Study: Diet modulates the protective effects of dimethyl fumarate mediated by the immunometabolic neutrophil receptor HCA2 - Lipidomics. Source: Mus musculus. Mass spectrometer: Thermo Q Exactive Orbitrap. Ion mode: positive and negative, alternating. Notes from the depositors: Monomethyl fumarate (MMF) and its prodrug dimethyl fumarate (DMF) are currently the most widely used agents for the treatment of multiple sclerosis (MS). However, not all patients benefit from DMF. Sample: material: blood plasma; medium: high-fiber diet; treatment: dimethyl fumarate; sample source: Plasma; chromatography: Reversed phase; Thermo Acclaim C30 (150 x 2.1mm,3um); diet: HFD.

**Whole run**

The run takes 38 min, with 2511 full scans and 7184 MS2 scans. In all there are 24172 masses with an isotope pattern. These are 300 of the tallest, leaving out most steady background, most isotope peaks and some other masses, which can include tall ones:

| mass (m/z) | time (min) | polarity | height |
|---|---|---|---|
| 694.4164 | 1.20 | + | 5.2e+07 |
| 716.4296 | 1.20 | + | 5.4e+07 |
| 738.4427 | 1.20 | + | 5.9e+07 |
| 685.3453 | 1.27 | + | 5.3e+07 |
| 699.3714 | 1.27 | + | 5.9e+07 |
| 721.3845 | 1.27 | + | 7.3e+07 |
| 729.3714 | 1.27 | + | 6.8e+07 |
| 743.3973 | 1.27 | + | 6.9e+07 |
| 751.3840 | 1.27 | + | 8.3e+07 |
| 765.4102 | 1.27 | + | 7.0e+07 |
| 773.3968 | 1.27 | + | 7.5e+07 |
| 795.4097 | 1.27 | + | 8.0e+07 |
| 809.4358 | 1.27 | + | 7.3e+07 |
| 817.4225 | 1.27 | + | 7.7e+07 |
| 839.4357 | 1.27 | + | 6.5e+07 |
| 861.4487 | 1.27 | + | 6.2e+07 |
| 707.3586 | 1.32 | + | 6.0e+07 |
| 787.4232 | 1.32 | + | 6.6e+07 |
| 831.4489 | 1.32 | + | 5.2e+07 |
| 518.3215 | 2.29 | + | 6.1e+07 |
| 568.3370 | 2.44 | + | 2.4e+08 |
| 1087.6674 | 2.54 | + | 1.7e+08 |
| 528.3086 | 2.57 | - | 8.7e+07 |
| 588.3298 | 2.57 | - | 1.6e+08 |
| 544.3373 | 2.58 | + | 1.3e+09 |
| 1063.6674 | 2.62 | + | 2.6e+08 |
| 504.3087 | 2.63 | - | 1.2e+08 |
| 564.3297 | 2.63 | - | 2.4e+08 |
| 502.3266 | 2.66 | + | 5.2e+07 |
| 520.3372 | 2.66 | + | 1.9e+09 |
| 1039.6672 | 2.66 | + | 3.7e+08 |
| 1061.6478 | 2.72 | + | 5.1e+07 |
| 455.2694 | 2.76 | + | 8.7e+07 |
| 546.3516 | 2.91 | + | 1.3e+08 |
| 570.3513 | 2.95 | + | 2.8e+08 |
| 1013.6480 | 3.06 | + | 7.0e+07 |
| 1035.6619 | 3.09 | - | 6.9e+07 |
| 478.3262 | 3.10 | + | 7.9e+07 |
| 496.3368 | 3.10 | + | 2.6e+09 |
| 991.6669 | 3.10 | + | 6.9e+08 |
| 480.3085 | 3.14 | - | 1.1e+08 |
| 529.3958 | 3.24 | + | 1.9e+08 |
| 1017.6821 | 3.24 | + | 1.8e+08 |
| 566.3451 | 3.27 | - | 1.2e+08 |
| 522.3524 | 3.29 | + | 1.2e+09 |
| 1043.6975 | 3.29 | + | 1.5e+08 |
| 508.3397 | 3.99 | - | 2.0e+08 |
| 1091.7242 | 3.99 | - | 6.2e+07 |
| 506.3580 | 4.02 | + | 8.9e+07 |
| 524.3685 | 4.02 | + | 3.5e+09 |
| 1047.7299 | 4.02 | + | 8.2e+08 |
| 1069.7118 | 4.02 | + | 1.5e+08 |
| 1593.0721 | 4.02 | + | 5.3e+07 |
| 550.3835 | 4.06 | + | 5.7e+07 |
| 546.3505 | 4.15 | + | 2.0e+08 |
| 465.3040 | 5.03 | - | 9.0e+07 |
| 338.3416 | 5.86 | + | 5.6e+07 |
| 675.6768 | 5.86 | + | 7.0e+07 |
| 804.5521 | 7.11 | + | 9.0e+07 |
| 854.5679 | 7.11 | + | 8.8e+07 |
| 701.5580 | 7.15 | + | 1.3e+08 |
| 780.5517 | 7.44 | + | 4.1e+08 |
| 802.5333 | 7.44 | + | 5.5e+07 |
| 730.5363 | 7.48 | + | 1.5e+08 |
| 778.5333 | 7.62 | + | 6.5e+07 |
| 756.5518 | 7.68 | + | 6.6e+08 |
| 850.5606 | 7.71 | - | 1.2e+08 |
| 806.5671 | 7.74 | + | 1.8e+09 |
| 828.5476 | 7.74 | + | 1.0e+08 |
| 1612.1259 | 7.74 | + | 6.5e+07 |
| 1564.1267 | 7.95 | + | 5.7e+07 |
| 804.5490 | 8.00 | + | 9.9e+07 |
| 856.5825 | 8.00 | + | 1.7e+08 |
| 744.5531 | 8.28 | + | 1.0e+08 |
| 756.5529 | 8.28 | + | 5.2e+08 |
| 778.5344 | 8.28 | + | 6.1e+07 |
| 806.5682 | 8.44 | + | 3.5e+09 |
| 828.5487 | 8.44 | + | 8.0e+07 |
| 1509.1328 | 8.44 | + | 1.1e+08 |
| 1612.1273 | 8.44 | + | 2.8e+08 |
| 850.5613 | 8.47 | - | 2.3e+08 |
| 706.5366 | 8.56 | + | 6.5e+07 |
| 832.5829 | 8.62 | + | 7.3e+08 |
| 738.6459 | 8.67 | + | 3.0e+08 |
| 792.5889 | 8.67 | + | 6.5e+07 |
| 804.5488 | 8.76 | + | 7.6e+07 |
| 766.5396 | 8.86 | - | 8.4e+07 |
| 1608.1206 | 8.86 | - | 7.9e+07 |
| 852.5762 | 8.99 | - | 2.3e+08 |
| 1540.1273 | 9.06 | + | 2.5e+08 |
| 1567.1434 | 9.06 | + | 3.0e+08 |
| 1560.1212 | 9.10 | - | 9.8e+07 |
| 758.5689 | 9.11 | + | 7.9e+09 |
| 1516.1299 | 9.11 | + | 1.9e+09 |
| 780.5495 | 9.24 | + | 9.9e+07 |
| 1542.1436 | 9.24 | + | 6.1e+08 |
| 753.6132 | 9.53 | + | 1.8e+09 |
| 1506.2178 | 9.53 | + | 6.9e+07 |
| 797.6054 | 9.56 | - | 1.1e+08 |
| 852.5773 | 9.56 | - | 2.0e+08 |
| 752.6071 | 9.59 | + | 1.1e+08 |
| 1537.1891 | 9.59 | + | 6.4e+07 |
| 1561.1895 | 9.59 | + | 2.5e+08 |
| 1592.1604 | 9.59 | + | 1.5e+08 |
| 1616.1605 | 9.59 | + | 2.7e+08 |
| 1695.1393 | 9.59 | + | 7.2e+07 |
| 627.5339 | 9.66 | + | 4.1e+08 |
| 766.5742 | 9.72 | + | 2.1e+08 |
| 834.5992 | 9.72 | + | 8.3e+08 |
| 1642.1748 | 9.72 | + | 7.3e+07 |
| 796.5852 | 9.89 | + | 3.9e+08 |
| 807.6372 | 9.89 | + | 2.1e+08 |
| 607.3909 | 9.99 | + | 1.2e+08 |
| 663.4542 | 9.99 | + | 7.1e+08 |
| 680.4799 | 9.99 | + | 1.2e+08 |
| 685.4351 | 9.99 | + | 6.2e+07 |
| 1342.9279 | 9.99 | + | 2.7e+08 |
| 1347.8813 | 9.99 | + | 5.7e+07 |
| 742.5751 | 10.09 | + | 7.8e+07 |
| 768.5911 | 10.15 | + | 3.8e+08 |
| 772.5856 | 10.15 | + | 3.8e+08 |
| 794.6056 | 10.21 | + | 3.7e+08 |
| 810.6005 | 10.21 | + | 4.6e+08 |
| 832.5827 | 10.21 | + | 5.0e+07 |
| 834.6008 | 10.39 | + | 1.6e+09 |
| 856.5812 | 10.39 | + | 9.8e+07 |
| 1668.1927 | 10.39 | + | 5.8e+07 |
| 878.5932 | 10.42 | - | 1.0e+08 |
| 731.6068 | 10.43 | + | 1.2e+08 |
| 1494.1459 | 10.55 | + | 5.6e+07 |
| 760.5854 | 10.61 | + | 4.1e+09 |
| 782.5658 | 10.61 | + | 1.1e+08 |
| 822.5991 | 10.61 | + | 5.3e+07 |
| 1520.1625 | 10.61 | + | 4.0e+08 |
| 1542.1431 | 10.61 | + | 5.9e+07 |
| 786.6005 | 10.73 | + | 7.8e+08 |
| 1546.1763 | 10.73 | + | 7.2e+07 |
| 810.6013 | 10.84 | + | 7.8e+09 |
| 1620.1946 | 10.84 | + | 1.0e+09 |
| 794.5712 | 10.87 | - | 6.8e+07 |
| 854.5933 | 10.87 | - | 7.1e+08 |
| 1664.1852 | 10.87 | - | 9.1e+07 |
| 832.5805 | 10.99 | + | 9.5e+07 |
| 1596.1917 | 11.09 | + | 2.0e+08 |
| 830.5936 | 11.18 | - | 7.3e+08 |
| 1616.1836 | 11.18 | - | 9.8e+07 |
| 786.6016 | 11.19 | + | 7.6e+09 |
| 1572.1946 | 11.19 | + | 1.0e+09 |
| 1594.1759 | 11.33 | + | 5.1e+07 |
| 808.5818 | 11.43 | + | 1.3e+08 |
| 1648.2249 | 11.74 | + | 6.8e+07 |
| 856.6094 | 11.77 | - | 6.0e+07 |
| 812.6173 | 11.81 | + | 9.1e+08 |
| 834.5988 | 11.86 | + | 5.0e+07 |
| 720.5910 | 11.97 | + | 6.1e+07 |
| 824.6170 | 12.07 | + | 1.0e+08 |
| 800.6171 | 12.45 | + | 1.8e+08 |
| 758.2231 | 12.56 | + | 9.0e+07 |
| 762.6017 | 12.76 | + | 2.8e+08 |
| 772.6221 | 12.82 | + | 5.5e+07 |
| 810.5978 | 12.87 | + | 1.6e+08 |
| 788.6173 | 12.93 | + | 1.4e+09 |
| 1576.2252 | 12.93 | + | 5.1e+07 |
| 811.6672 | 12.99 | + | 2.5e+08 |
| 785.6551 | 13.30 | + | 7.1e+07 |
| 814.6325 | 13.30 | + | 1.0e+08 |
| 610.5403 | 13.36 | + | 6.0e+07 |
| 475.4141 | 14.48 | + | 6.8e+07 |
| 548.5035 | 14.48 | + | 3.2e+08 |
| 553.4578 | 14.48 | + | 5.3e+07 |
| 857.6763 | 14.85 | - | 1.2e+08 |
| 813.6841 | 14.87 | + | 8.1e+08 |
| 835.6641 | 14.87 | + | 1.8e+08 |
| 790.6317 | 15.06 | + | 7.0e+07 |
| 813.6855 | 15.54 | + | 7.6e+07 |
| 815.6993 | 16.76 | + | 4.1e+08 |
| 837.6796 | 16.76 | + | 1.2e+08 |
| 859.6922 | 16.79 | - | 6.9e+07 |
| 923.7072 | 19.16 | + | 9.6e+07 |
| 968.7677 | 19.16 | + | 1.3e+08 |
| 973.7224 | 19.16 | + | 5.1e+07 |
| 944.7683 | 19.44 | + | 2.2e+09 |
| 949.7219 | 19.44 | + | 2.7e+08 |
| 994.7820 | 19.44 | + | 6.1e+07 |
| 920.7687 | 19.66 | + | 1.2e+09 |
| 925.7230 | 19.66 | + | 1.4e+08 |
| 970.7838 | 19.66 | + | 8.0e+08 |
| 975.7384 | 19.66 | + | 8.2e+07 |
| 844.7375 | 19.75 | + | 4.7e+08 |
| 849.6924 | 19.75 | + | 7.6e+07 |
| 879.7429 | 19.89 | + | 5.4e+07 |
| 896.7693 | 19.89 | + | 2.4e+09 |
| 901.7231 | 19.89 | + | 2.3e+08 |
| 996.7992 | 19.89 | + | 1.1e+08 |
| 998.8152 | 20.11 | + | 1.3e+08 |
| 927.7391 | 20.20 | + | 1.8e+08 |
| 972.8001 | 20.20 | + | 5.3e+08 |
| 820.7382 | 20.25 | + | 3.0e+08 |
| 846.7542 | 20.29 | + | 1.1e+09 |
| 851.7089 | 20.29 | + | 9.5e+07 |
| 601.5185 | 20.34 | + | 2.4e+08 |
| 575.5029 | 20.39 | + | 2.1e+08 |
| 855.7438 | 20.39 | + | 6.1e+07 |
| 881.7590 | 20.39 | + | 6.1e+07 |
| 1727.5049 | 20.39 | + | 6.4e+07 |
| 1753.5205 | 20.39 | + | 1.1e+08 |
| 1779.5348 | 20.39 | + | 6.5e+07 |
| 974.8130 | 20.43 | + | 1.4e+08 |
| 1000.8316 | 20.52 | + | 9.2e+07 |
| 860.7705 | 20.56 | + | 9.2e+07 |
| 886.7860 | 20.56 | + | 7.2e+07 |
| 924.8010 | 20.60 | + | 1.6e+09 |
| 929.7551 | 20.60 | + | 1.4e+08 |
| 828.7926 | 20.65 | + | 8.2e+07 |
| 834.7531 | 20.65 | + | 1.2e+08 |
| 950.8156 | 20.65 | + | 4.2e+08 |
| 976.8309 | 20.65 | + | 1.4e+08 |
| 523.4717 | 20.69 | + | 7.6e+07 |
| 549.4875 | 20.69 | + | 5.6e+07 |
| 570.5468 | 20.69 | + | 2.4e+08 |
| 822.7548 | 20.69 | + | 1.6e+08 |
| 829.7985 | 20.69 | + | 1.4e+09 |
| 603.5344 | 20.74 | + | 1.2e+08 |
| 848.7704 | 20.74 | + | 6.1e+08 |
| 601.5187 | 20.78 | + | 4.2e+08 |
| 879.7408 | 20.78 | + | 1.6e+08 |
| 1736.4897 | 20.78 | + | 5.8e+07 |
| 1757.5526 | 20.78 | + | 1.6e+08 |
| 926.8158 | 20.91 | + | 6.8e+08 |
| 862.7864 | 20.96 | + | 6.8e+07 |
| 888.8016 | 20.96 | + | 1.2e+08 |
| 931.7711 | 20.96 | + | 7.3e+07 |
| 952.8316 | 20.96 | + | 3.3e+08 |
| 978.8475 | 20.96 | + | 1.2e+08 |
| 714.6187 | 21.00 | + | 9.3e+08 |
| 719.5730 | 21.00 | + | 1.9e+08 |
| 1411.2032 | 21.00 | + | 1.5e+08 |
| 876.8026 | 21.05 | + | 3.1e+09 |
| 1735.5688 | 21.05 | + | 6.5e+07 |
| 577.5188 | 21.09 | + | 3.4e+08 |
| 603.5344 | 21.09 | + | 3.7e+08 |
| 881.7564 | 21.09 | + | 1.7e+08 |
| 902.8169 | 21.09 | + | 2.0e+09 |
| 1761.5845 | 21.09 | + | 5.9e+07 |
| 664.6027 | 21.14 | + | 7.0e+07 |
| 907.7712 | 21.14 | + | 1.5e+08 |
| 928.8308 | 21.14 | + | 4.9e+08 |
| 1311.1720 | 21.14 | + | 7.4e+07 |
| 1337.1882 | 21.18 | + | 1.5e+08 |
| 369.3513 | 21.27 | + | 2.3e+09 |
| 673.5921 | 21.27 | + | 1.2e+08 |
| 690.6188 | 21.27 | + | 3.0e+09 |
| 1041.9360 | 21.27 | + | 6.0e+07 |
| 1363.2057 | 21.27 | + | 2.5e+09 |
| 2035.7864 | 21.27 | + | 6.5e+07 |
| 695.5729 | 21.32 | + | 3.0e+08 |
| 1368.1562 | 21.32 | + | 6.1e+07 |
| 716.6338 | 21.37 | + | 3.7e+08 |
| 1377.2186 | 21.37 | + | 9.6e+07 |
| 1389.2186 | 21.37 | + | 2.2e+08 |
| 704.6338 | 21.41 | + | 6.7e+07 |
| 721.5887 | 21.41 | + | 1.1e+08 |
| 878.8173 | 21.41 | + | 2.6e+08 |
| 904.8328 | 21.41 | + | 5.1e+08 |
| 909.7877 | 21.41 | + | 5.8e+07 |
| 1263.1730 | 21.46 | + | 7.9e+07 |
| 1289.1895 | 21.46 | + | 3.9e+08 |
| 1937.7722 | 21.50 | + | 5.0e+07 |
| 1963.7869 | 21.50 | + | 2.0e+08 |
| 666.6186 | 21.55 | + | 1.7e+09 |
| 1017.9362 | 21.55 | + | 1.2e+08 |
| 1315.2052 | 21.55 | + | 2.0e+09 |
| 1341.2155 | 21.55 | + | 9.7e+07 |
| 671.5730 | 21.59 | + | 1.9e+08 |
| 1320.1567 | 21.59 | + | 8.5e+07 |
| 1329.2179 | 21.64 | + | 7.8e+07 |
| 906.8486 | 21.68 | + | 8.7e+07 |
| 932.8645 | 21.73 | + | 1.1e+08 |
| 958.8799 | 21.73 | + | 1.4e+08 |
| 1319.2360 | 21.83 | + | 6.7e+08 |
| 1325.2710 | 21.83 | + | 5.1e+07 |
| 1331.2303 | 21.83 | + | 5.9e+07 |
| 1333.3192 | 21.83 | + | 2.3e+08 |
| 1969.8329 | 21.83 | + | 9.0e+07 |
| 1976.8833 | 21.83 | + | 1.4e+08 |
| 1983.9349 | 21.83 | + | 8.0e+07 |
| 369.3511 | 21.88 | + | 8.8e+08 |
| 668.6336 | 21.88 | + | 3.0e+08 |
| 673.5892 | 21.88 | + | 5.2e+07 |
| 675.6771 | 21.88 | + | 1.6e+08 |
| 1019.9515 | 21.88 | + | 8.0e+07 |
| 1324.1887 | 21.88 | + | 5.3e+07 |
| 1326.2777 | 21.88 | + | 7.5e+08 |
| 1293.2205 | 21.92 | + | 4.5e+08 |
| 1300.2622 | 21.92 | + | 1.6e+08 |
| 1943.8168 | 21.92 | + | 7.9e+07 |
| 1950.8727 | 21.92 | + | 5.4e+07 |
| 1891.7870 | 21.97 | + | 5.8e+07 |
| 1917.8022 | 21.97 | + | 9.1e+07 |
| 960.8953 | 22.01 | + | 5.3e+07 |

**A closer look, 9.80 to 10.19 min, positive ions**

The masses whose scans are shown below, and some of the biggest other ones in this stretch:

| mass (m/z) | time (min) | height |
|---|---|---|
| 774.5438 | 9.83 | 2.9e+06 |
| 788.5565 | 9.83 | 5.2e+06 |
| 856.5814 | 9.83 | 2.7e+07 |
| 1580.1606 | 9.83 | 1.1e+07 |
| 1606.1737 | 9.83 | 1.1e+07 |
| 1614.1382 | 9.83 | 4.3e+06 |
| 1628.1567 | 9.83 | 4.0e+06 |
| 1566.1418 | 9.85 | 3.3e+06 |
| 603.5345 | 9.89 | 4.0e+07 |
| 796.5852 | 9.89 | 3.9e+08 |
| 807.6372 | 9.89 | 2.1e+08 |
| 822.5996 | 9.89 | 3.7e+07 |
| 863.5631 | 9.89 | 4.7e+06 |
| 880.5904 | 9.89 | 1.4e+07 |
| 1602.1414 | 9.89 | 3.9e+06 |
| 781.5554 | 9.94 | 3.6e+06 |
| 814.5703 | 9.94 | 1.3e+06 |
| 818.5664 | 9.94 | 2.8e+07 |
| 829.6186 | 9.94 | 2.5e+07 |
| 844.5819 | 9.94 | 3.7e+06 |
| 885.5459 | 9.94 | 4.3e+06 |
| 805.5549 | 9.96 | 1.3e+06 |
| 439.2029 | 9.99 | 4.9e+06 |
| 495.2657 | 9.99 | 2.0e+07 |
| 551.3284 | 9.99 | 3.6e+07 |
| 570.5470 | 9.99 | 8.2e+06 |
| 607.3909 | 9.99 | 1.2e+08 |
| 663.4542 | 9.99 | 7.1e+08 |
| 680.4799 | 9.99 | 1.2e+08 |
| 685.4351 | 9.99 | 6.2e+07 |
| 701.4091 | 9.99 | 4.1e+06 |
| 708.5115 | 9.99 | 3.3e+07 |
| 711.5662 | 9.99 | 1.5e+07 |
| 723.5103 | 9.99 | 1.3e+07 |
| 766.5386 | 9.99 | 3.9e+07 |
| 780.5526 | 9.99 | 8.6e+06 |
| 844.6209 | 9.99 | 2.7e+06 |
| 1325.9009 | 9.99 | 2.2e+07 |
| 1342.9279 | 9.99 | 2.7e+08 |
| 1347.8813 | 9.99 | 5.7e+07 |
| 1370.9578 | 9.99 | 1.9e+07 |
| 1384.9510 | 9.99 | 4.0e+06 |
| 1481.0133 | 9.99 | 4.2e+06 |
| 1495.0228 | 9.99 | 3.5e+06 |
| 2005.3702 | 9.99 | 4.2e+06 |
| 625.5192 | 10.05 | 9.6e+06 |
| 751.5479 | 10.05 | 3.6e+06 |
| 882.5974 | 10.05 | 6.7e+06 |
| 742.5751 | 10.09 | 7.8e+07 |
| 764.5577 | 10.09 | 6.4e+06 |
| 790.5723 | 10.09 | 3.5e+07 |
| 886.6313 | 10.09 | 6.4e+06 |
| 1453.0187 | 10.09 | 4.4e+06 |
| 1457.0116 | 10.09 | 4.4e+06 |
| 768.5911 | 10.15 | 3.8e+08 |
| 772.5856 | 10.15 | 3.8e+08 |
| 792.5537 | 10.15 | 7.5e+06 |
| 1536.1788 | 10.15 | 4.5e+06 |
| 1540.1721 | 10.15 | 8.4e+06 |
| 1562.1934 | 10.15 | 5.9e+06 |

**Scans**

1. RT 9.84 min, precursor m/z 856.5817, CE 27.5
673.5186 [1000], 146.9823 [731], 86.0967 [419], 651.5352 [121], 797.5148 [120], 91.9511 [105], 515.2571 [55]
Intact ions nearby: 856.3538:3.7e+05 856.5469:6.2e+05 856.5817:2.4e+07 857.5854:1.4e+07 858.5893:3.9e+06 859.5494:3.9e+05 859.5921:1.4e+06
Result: Ion C48H84NNaO8P+, likely [M+Na]+ of C48H84NO8P; structure open. Estimated probability 0.88. Likely class: Glycerophospholipids.
Annotated peaks: 797.5148 = C45H75NaO8P+ loss of C3H9N; 515.2571 = C27H41NaO6P+; 146.9823 = C2H5NaO4P+; 86.0967 = C5H12N+

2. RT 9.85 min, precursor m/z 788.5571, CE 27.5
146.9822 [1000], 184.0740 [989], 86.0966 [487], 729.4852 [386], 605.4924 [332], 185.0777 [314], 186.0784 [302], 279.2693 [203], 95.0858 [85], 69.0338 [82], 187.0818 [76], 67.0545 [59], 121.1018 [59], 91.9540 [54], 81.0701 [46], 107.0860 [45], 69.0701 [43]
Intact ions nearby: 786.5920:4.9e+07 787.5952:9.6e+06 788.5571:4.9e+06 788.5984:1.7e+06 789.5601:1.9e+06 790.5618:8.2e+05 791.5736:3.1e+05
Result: Ion formula C44H80NNaO7P+; adduct and structure open. Estimated probability 0.93. Likely class: Glycerophospholipids.
Annotated peaks: 729.4852 = C41H71NaO7P+ loss of C3H9N; 279.2693 = C19H35O+; 146.9822 = C2H5NaO4P+; 121.1018 = C9H13+; 107.0860 = C8H11+; 95.0858 = C7H11+; 86.0966 = C5H12N+; 81.0701 = C6H9+; 69.0701 = C5H9+; 69.0338 = C4H5O+; 67.0545 = C5H7+

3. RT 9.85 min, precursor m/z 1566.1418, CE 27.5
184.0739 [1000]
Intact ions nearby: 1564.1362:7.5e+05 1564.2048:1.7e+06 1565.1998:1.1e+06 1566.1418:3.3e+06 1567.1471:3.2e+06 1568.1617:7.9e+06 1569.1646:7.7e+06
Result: Best ion formula, uncertain: C86H164N2NaO16P2+.

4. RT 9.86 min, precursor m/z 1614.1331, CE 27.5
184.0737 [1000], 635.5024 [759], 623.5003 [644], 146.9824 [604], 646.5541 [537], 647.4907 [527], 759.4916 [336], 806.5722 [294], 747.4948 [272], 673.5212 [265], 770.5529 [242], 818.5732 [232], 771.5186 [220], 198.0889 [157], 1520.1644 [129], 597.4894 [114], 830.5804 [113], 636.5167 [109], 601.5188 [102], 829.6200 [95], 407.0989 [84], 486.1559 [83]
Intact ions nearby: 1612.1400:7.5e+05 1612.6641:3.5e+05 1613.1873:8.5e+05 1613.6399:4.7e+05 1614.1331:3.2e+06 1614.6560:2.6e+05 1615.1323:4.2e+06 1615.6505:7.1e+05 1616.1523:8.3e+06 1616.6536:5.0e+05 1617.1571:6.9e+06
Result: Best ion formula, uncertain: C90H164N2NaO16P2+. Another ion of the same compound would help confirm this. Much of the strong signal is not assigned to this ion.

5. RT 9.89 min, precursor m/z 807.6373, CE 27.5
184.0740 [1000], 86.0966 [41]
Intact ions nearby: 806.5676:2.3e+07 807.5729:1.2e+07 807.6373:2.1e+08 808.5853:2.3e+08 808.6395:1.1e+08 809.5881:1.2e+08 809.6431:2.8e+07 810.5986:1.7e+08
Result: Probably SM 42:5;O2, C47H87N2O6P, as [M+H]+. Another ion of the same compound would help confirm this. Estimated probability 0.89.
Annotated peaks: 184.0740 = C5H15NO4P+; 86.0966 = C5H12N+

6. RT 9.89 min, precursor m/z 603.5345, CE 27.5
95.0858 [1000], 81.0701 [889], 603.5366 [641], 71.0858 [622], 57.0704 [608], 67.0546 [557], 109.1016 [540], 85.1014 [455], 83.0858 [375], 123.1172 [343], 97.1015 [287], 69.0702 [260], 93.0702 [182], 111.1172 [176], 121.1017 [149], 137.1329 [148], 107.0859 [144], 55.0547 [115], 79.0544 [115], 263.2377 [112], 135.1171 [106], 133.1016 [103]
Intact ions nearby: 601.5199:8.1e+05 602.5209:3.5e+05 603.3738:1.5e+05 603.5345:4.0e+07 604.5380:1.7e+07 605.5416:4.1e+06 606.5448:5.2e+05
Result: Ion C39H71O4+, likely [M+H-H2O]+ of C39H72O5; structure open. Estimated probability 0.86. Likely class: Glycerolipids.
Annotated peaks: 603.5366 = C39H71O4+ (precursor); 263.2377 = C18H31O+; 137.1329 = C10H17+; 135.1171 = C10H15+; 133.1016 = C10H13+; 123.1172 = C9H15+; 121.1017 = C9H13+; 111.1172 = C8H15+; 109.1016 = C8H13+; 107.0859 = C8H11+; 97.1015 = C7H13+; 95.0858 = C7H11+; 93.0702 = C7H9+; 85.1014 = C6H13+; 83.0858 = C6H11+; 81.0701 = C6H9+; 79.0544 = C6H7+; 71.0858 = C5H11+; 69.0702 = C5H9+; 67.0546 = C5H7+; 57.0704 = C4H9+; 55.0547 = C4H7+

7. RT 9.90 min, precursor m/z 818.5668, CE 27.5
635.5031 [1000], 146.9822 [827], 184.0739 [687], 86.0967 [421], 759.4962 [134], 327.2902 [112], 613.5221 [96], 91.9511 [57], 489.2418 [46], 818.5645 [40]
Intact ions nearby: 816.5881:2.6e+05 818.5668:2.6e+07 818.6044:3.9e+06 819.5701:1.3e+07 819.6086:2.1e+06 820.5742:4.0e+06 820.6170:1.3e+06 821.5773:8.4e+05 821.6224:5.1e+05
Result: Ion C45H82NNaO8P+, likely [M+Na]+ of C45H82NO8P; structure open. Estimated probability 0.92. Likely class: Glycerophospholipids.
Annotated peaks: 818.5645 = C45H82NNaO8P+ (precursor); 759.4962 = C42H73NaO8P+ loss of C3H9N; 489.2418 = C25H39NaO6P+; 327.2902 = C20H39O3+; 146.9822 = C2H5NaO4P+; 86.0967 = C5H12N+

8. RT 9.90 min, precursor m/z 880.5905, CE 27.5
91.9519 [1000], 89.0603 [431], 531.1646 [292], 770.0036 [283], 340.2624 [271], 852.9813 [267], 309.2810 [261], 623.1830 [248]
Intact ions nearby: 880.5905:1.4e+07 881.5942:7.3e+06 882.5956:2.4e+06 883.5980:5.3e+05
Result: Best ion formula, uncertain: C45H87NO13P+. Another ion of the same compound would help confirm this. Much of the strong signal is not assigned to this ion.

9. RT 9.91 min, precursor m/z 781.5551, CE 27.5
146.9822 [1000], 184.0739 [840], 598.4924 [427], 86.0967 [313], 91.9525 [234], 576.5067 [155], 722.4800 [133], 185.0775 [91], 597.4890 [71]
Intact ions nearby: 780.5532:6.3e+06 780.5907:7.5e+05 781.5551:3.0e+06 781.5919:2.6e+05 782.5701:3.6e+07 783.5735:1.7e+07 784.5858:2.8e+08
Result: [M+Na]+ of PC 34:2, C42H80NO8P. The selected precursor is its M+1 isotope peak. Estimated probability 0.92.

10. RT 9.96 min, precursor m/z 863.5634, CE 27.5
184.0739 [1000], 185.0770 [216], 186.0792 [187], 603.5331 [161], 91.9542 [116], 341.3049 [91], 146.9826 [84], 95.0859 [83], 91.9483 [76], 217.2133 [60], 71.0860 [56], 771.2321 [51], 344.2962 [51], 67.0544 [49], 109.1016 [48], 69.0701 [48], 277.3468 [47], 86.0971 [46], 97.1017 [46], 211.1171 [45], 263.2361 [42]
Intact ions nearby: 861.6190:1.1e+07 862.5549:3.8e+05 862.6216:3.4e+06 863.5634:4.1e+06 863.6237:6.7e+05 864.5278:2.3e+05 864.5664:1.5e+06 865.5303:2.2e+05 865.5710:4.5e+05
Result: By mass alone: 95.0859 C7H11+, 71.0860 C5H11+.

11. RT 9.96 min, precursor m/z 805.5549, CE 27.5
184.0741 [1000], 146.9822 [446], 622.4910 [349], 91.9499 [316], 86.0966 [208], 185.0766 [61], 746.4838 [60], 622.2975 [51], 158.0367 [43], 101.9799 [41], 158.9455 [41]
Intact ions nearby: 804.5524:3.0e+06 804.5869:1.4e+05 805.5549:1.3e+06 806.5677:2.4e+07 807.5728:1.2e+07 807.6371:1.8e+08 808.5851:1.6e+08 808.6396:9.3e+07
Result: Probably PC 38:7, C46H78NO8P, as [M+H]+. The selected precursor is its M+1 isotope peak. Estimated probability 0.87.

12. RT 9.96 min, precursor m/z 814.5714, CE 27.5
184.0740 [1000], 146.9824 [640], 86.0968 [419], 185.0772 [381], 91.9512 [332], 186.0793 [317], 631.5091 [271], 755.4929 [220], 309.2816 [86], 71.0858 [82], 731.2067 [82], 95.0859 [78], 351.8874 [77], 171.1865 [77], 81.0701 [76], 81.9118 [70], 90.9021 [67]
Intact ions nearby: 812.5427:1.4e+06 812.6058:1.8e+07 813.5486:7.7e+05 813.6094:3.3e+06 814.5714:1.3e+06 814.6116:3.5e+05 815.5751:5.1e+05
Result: Best ion formula, uncertain: C46H82NNaO7P+. Estimated probability 0.89. Likely class: Glycerophospholipids. A better scan would help confirm this.
Annotated peaks: 309.2816 = C20H37O2+; 146.9824 = C2H5NaO4P+; 95.0859 = C7H11+; 86.0968 = C5H12N+; 81.0701 = C6H9+; 71.0858 = C5H11+

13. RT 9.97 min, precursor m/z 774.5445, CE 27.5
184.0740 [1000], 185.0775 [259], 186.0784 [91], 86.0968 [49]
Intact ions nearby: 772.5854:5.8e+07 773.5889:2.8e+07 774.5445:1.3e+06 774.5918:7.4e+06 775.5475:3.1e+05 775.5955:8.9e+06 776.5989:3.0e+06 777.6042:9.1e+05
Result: Ion formula C45H77NO7P+; adduct and structure open. Estimated probability 0.97. Likely class: Glycerophospholipids. A better scan would help confirm this. The spectrum may be mixed.
Annotated peaks: 184.0740 = C5H15NO4P+; 86.0968 = C5H12N+

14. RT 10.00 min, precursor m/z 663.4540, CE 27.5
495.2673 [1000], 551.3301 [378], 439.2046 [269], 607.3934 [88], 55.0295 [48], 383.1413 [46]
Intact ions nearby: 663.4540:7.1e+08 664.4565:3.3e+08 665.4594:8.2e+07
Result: Putatively Tris(2,4-di-tert-butylphenyl)phosphate (C42H63O4P, [M+H]+): P(=O)(Oc1ccc(C(C)(C)C)cc1C(C)(C)C)(Oc1ccc(C(C)(C)C)cc1C(C)(C)C)Oc1ccc(C(C)(C)C)cc1C(C)(C)C.
Annotated peaks: 607.3934 = C38H56O4P+ loss of C4H8; 551.3301 = C34H48O4P+; 495.2673 = C30H40O4P+; 439.2046 = C26H32O4P+; 383.1413 = C22H24O4P+

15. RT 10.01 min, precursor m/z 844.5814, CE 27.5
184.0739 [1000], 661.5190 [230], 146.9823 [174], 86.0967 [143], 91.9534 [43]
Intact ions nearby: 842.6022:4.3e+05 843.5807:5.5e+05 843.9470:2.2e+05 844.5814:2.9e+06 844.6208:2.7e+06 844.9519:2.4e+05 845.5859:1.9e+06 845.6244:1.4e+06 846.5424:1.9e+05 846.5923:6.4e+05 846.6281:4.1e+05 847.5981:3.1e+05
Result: Best ion formula, uncertain: C49H83NO8P+. The spectrum may be mixed.
Annotated peaks: 184.0739 = C5H15NO4P+; 86.0967 = C5H12N+

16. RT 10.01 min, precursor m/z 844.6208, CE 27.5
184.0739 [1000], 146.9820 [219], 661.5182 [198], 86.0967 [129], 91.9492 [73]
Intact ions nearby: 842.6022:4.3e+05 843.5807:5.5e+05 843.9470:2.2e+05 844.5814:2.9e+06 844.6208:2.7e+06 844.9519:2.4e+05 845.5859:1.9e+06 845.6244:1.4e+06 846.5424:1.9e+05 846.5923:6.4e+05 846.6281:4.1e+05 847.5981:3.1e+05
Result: Ion C50H87NO7P+, likely [M+H]+ of C50H86NO7P; structure open. Estimated probability 0.87. Likely class: Glycerophospholipids. The spectrum may be mixed.
Annotated peaks: 184.0739 = C5H15NO4P+; 86.0967 = C5H12N+

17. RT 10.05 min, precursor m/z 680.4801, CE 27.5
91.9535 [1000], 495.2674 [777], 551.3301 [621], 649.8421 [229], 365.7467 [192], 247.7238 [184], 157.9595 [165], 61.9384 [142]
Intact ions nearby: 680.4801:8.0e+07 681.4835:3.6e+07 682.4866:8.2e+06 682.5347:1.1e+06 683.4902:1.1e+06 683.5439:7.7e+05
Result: Elutes with scan 14, and the two masses fit one molecule, C42H63O4P, as [M+H]+ there and [M+NH4]+ here. The ion is then C42H67NO4P+.

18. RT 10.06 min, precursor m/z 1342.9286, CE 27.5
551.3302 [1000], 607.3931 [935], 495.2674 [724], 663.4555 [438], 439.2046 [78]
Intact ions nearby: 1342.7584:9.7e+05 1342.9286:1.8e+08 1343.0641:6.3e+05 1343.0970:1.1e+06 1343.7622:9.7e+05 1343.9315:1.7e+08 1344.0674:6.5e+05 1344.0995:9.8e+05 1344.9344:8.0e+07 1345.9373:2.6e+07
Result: Elutes with scan 14, and together they fit one molecule, C42H63O4P, as [M+H]+ there and [2M+NH4]+ here. The ion is then C84H130NO8P2+.

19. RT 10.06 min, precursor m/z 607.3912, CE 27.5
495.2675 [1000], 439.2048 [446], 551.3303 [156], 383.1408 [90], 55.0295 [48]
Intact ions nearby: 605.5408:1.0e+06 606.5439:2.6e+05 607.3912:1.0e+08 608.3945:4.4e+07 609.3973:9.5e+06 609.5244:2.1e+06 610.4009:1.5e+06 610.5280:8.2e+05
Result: Ion C38H56O4P+, likely [M+H]+ of C38H55O4P; structure open. Estimated probability 0.88. Likely class: Organic phosphoric acids and derivatives.
Ranked candidates for C38H55O4P [M+H]+: CC(C)(C)c1ccc(OP(=O)(Oc2ccc(C(C)(C)C)cc2C(C)(C)C)Oc2ccc(C(C)(C)C)cc2C(C)(C)C)cc1 (in silico) 0.16; (2-tert-butylphenyl) bis(2,4-ditert-butylphenyl) phosphate, CC(C)(C)c1ccc(OP(=O)(Oc2ccccc2C(C)(C)C)Oc2ccc(C(C)(C)C)cc2C(C)(C)C)c(C(C)(C)C)c1 0.04; other 0.80
Annotated peaks: 551.3303 = C34H48O4P+ loss of C4H8; 495.2675 = C30H40O4P+; 439.2048 = C26H32O4P+; 383.1408 = C22H24O4P+

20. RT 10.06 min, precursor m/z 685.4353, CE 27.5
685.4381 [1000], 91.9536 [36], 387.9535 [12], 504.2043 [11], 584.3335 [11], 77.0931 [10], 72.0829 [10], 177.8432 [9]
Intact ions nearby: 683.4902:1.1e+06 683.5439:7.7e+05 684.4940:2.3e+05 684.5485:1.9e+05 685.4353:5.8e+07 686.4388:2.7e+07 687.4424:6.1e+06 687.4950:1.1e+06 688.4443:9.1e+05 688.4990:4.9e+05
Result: Comes out with scan 14, and together they fit one molecule, C42H63O4P, as [M+H]+ there and [M+Na]+ here. The ion is then C42H63NaO4P+.

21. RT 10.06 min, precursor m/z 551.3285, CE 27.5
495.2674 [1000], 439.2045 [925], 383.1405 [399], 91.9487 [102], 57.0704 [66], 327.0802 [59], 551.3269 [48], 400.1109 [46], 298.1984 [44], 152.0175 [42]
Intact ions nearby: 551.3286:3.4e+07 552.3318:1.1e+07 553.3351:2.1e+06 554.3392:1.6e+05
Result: Comes out with scan 14, which has this ion among its fragments, so it may be a piece broken off in the ion source. Without that clue: [M+H]+ of C34H47O4P; best candidate, uncertain: bis(2,4-ditert-butylphenyl) phenyl phosphate, CC(C)(C)c1ccc(OP(=O)(Oc2ccccc2)Oc2ccc(C(C)(C)C)cc2C(C)(C)C)c(C(C)(C)C)c1. Estimated probability 0.54. Likely class: Organic phosphoric acids and derivatives.
Ranked candidates for C34H47O4P [M+H]+: bis(2,4-ditert-butylphenyl) phenyl phosphate, CC(C)(C)c1ccc(OP(=O)(Oc2ccccc2)Oc2ccc(C(C)(C)C)cc2C(C)(C)C)c(C(C)(C)C)c1 0.54; other 0.46
Annotated peaks: 551.3269 = C34H48O4P+ (precursor); 495.2674 = C30H40O4P+ loss of C4H8; 439.2045 = C26H32O4P+; 383.1405 = C22H24O4P+; 327.0802 = C18H16O4P+; 57.0704 = C4H9+

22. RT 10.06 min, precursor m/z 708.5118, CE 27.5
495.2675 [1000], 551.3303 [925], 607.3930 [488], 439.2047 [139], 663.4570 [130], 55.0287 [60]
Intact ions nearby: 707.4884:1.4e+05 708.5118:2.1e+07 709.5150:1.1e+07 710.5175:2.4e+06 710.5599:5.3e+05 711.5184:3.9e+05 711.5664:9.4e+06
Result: Precursor loses C2H7N to 663.4570. By mass alone: 55.0287 C2H3N2+.

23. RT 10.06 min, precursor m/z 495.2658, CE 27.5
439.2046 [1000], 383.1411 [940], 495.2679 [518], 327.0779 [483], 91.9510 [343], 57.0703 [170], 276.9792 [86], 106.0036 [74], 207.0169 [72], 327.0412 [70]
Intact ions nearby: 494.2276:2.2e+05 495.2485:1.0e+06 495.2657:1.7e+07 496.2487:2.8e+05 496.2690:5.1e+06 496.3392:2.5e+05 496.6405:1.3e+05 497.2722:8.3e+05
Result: Appears at about the same time as scan 14, which has this ion among its fragments, so it may be a piece broken off in the ion source. Going by this scan only: Ion C30H40O4P+, likely [M+H]+ of C30H39O4P; structure open. Estimated probability 0.89.
Ranked candidates for C30H39O4P [M+H]+: tris(4-tert-butylphenyl) phosphate, CC(C)(C)c1ccc(OP(=O)(Oc2ccc(C(C)(C)C)cc2)Oc2ccc(C(C)(C)C)cc2)cc1 0.23; Tris(tert-butylphenyl) phosphate, CC(C)(C)c1ccccc1OP(=O)(Oc1ccccc1C(C)(C)C)Oc1ccccc1C(C)(C)C 0.08; other 0.69
Annotated peaks: 495.2679 = C30H40O4P+ (precursor); 439.2046 = C26H32O4P+ loss of C4H8; 383.1411 = C22H24O4P+; 327.0779 = C18H16O4P+; 57.0703 = C4H9+

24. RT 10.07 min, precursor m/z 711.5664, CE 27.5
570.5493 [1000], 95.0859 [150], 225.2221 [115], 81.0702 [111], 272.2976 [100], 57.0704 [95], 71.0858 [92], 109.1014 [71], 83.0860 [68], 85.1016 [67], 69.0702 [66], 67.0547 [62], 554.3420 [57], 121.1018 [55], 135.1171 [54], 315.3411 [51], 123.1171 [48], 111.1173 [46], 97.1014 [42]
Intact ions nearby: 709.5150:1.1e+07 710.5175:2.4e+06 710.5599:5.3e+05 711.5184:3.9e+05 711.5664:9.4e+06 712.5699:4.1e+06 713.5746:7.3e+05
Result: Precursor loses C2H8NO4P to 570.5493. By mass alone: 135.1171 C10H15+, 121.1018 C9H13+, 109.1014 C8H13+, 95.0859 C7H11+, 85.1016 C6H13+, 83.0860 C6H11+, 81.0702 C6H9+, 71.0858 C5H11+, 69.0702 C5H9+, 67.0547 C5H7+, 57.0704 C4H9+. Candidate ion formulas, none certain: C44H75N2O5+ 0.10.

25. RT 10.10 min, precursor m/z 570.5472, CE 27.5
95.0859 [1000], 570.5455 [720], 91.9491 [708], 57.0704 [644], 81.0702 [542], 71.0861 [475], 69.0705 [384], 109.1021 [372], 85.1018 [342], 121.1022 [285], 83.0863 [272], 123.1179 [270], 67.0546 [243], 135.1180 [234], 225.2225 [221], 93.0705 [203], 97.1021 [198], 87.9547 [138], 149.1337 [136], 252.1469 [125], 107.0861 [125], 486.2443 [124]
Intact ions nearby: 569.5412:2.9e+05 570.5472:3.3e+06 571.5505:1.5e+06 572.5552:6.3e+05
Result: By mass alone: 149.1337 C11H17+, 135.1180 C10H15+, 123.1179 C9H15+, 121.1022 C9H13+, 109.1021 C8H13+, 107.0861 C8H11+, 97.1021 C7H13+, 95.0859 C7H11+, 93.0705 C7H9+, 85.1018 C6H13+, 83.0863 C6H11+, 81.0702 C6H9+, 71.0861 C5H11+, 69.0705 C5H9+, 67.0546 C5H7+, 57.0704 C4H9+.

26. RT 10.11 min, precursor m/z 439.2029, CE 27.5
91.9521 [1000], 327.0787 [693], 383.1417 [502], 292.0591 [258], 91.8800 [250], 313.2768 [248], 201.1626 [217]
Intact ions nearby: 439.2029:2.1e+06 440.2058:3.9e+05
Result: Comes out with scan 14, whose fragments include this mass, so it may be a piece broken off in the ion source. Going by this scan only: Ion formula C26H32O4P+; adduct and structure open. A better scan would help confirm this. Much of the strong signal is not assigned to this ion.

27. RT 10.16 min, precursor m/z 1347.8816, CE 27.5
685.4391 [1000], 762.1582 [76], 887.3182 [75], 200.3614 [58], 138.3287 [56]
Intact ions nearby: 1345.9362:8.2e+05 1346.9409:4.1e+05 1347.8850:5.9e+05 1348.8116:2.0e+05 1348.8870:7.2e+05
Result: Comes out with scan 14, and the two masses fit one molecule, C42H63O4P, as [M+H]+ there and [2M+Na]+ here. That would make the ion C84H126NaO8P2+.

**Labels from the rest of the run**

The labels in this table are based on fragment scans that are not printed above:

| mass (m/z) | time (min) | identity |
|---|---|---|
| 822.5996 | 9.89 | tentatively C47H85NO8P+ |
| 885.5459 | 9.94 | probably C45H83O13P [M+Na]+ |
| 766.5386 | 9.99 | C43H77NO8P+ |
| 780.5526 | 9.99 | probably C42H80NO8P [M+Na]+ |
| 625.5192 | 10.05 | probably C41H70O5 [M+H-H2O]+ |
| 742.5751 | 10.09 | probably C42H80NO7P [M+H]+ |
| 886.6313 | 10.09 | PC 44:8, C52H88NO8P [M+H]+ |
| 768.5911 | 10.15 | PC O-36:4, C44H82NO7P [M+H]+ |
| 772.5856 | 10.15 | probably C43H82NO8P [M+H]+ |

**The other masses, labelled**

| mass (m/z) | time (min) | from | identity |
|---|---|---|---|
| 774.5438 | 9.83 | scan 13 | probably C45H77NO7P+ (the spectrum may be mixed) |
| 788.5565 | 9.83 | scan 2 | C44H80NNaO7P+ |
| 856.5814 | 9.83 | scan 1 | probably C48H84NO8P [M+Na]+ |
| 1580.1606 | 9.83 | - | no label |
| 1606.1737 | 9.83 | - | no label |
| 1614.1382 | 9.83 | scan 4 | tentatively C90H164N2NaO16P2+ (the spectrum may be mixed) |
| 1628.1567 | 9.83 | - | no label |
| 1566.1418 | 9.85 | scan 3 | tentatively C86H164N2NaO16P2+ |
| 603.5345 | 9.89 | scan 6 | probably C39H72O5 [M+H-H2O]+ |
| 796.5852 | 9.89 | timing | probably [M+H]+ of the molecule that gives 818.5664 (C45H82NO8P) |
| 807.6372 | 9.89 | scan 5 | likely SM 42:5;O2, C47H87N2O6P [M+H]+ |
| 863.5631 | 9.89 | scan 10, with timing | probably [M+H]+ of the molecule that gives 885.5459 (C45H83O13P) |
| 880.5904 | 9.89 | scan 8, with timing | probably [M+NH4]+ of the molecule that gives 885.5459 (C45H83O13P) |
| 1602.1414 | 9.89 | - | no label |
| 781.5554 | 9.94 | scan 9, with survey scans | probably an isotope peak of 780.5526 |
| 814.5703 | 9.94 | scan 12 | tentatively C46H82NNaO7P+ |
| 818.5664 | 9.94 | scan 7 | probably C45H82NO8P [M+Na]+ |
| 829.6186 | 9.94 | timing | probably [M+Na]+ of the molecule that gives 807.6372 (likely SM 42:5;O2) |
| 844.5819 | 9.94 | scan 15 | tentatively C49H83NO8P+ (the spectrum may be mixed) |
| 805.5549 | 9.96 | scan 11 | perhaps an isotope peak of C46H79NO8P+ |
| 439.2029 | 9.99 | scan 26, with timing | C26H32O4P+, probably an in-source fragment of the molecule that gives 663.4542 (putatively Tris(2,4-di-tert-butylphenyl)phosphate), usually a lab contaminant |
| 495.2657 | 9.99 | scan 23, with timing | C30H40O4P+, probably an in-source fragment of the molecule that gives 663.4542 (putatively Tris(2,4-di-tert-butylphenyl)phosphate), usually a lab contaminant |
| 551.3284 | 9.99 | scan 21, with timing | tentatively bis(2,4-ditert-butylphenyl) phenyl phosphate, C34H47O4P [M+H]+, usually a lab contaminant, though it may just be an in-source fragment of the molecule that gives 663.4542 (putatively Tris(2,4-di-tert-butylphenyl)phosphate), usually a lab contaminant |
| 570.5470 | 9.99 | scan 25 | no label |
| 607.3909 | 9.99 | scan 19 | probably C38H55O4P [M+H]+ |
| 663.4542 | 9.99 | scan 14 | putatively Tris(2,4-di-tert-butylphenyl)phosphate, C42H63O4P [M+H]+, usually a lab contaminant |
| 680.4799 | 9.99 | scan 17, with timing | probably [M+NH4]+ of the molecule that gives 663.4542 (putatively Tris(2,4-di-tert-butylphenyl)phosphate), usually a lab contaminant |
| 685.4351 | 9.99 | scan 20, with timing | probably [M+Na]+ of the molecule that gives 663.4542 (putatively Tris(2,4-di-tert-butylphenyl)phosphate), usually a lab contaminant |
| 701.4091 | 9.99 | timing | probably [M+K]+ of the molecule that gives 663.4542 (putatively Tris(2,4-di-tert-butylphenyl)phosphate), usually a lab contaminant |
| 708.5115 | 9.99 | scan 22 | no label |
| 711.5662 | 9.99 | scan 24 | no label |
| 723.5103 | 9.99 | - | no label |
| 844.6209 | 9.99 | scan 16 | probably C50H86NO7P [M+H]+ (the spectrum may be mixed) |
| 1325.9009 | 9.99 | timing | probably [2M+H]+ of the molecule that gives 663.4542 (putatively Tris(2,4-di-tert-butylphenyl)phosphate), usually a lab contaminant |
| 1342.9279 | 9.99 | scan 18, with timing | probably [2M+NH4]+ of the molecule that gives 663.4542 (putatively Tris(2,4-di-tert-butylphenyl)phosphate), usually a lab contaminant |
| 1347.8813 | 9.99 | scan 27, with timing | probably [2M+Na]+ of the molecule that gives 663.4542 (putatively Tris(2,4-di-tert-butylphenyl)phosphate), usually a lab contaminant |
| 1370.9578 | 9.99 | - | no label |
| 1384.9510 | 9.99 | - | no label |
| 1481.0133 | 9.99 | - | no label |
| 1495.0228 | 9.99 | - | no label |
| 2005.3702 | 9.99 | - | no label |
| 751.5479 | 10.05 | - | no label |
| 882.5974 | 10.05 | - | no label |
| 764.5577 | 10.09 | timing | probably [M+Na]+ of the molecule that gives 742.5751 (C42H80NO7P) |
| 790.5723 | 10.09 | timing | probably [M+Na]+ of the molecule that gives 768.5911 (PC O-36:4) |
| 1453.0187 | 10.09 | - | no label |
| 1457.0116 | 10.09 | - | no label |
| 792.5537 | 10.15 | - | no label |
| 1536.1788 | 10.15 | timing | probably [2M+H]+ of the molecule that gives 768.5911 (PC O-36:4) |
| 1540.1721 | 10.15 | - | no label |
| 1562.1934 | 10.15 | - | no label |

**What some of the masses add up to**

- At 9.89 min, 2 masses probably come from one molecule, likely SM 42:5;O2 (C47H87N2O6P): 807.6372 [M+H]+ and 829.6186 [M+Na]+.
- At 9.94 min, 2 masses probably come from one molecule, C45H82NO8P: 818.5664 [M+Na]+ and 796.5852 [M+H]+.
- At 9.94 min, 3 masses probably come from one molecule, C45H83O13P: 885.5459 [M+Na]+, 863.5631 [M+H]+ and 880.5904 [M+NH4]+.
- At 9.99 min, 9 masses probably come from one molecule, putatively Tris(2,4-di-tert-butylphenyl)phosphate (C42H63O4P), usually a lab contaminant: 663.4542 [M+H]+, 685.4351 [M+Na]+, 680.4799 [M+NH4]+, 701.4091 [M+K]+, 1325.9009 [2M+H]+, 1347.8813 [2M+Na]+, 1342.9279 [2M+NH4]+, 439.2029 fragment and 495.2657 fragment.
- At 10.09 min, 2 masses probably come from one molecule, C42H80NO7P: 742.5751 [M+H]+ and 764.5577 [M+Na]+.
- At 10.15 min, 3 masses probably come from one molecule, PC O-36:4 (C44H82NO7P): 768.5911 [M+H]+, 790.5723 [M+Na]+ and 1536.1788 [2M+H]+.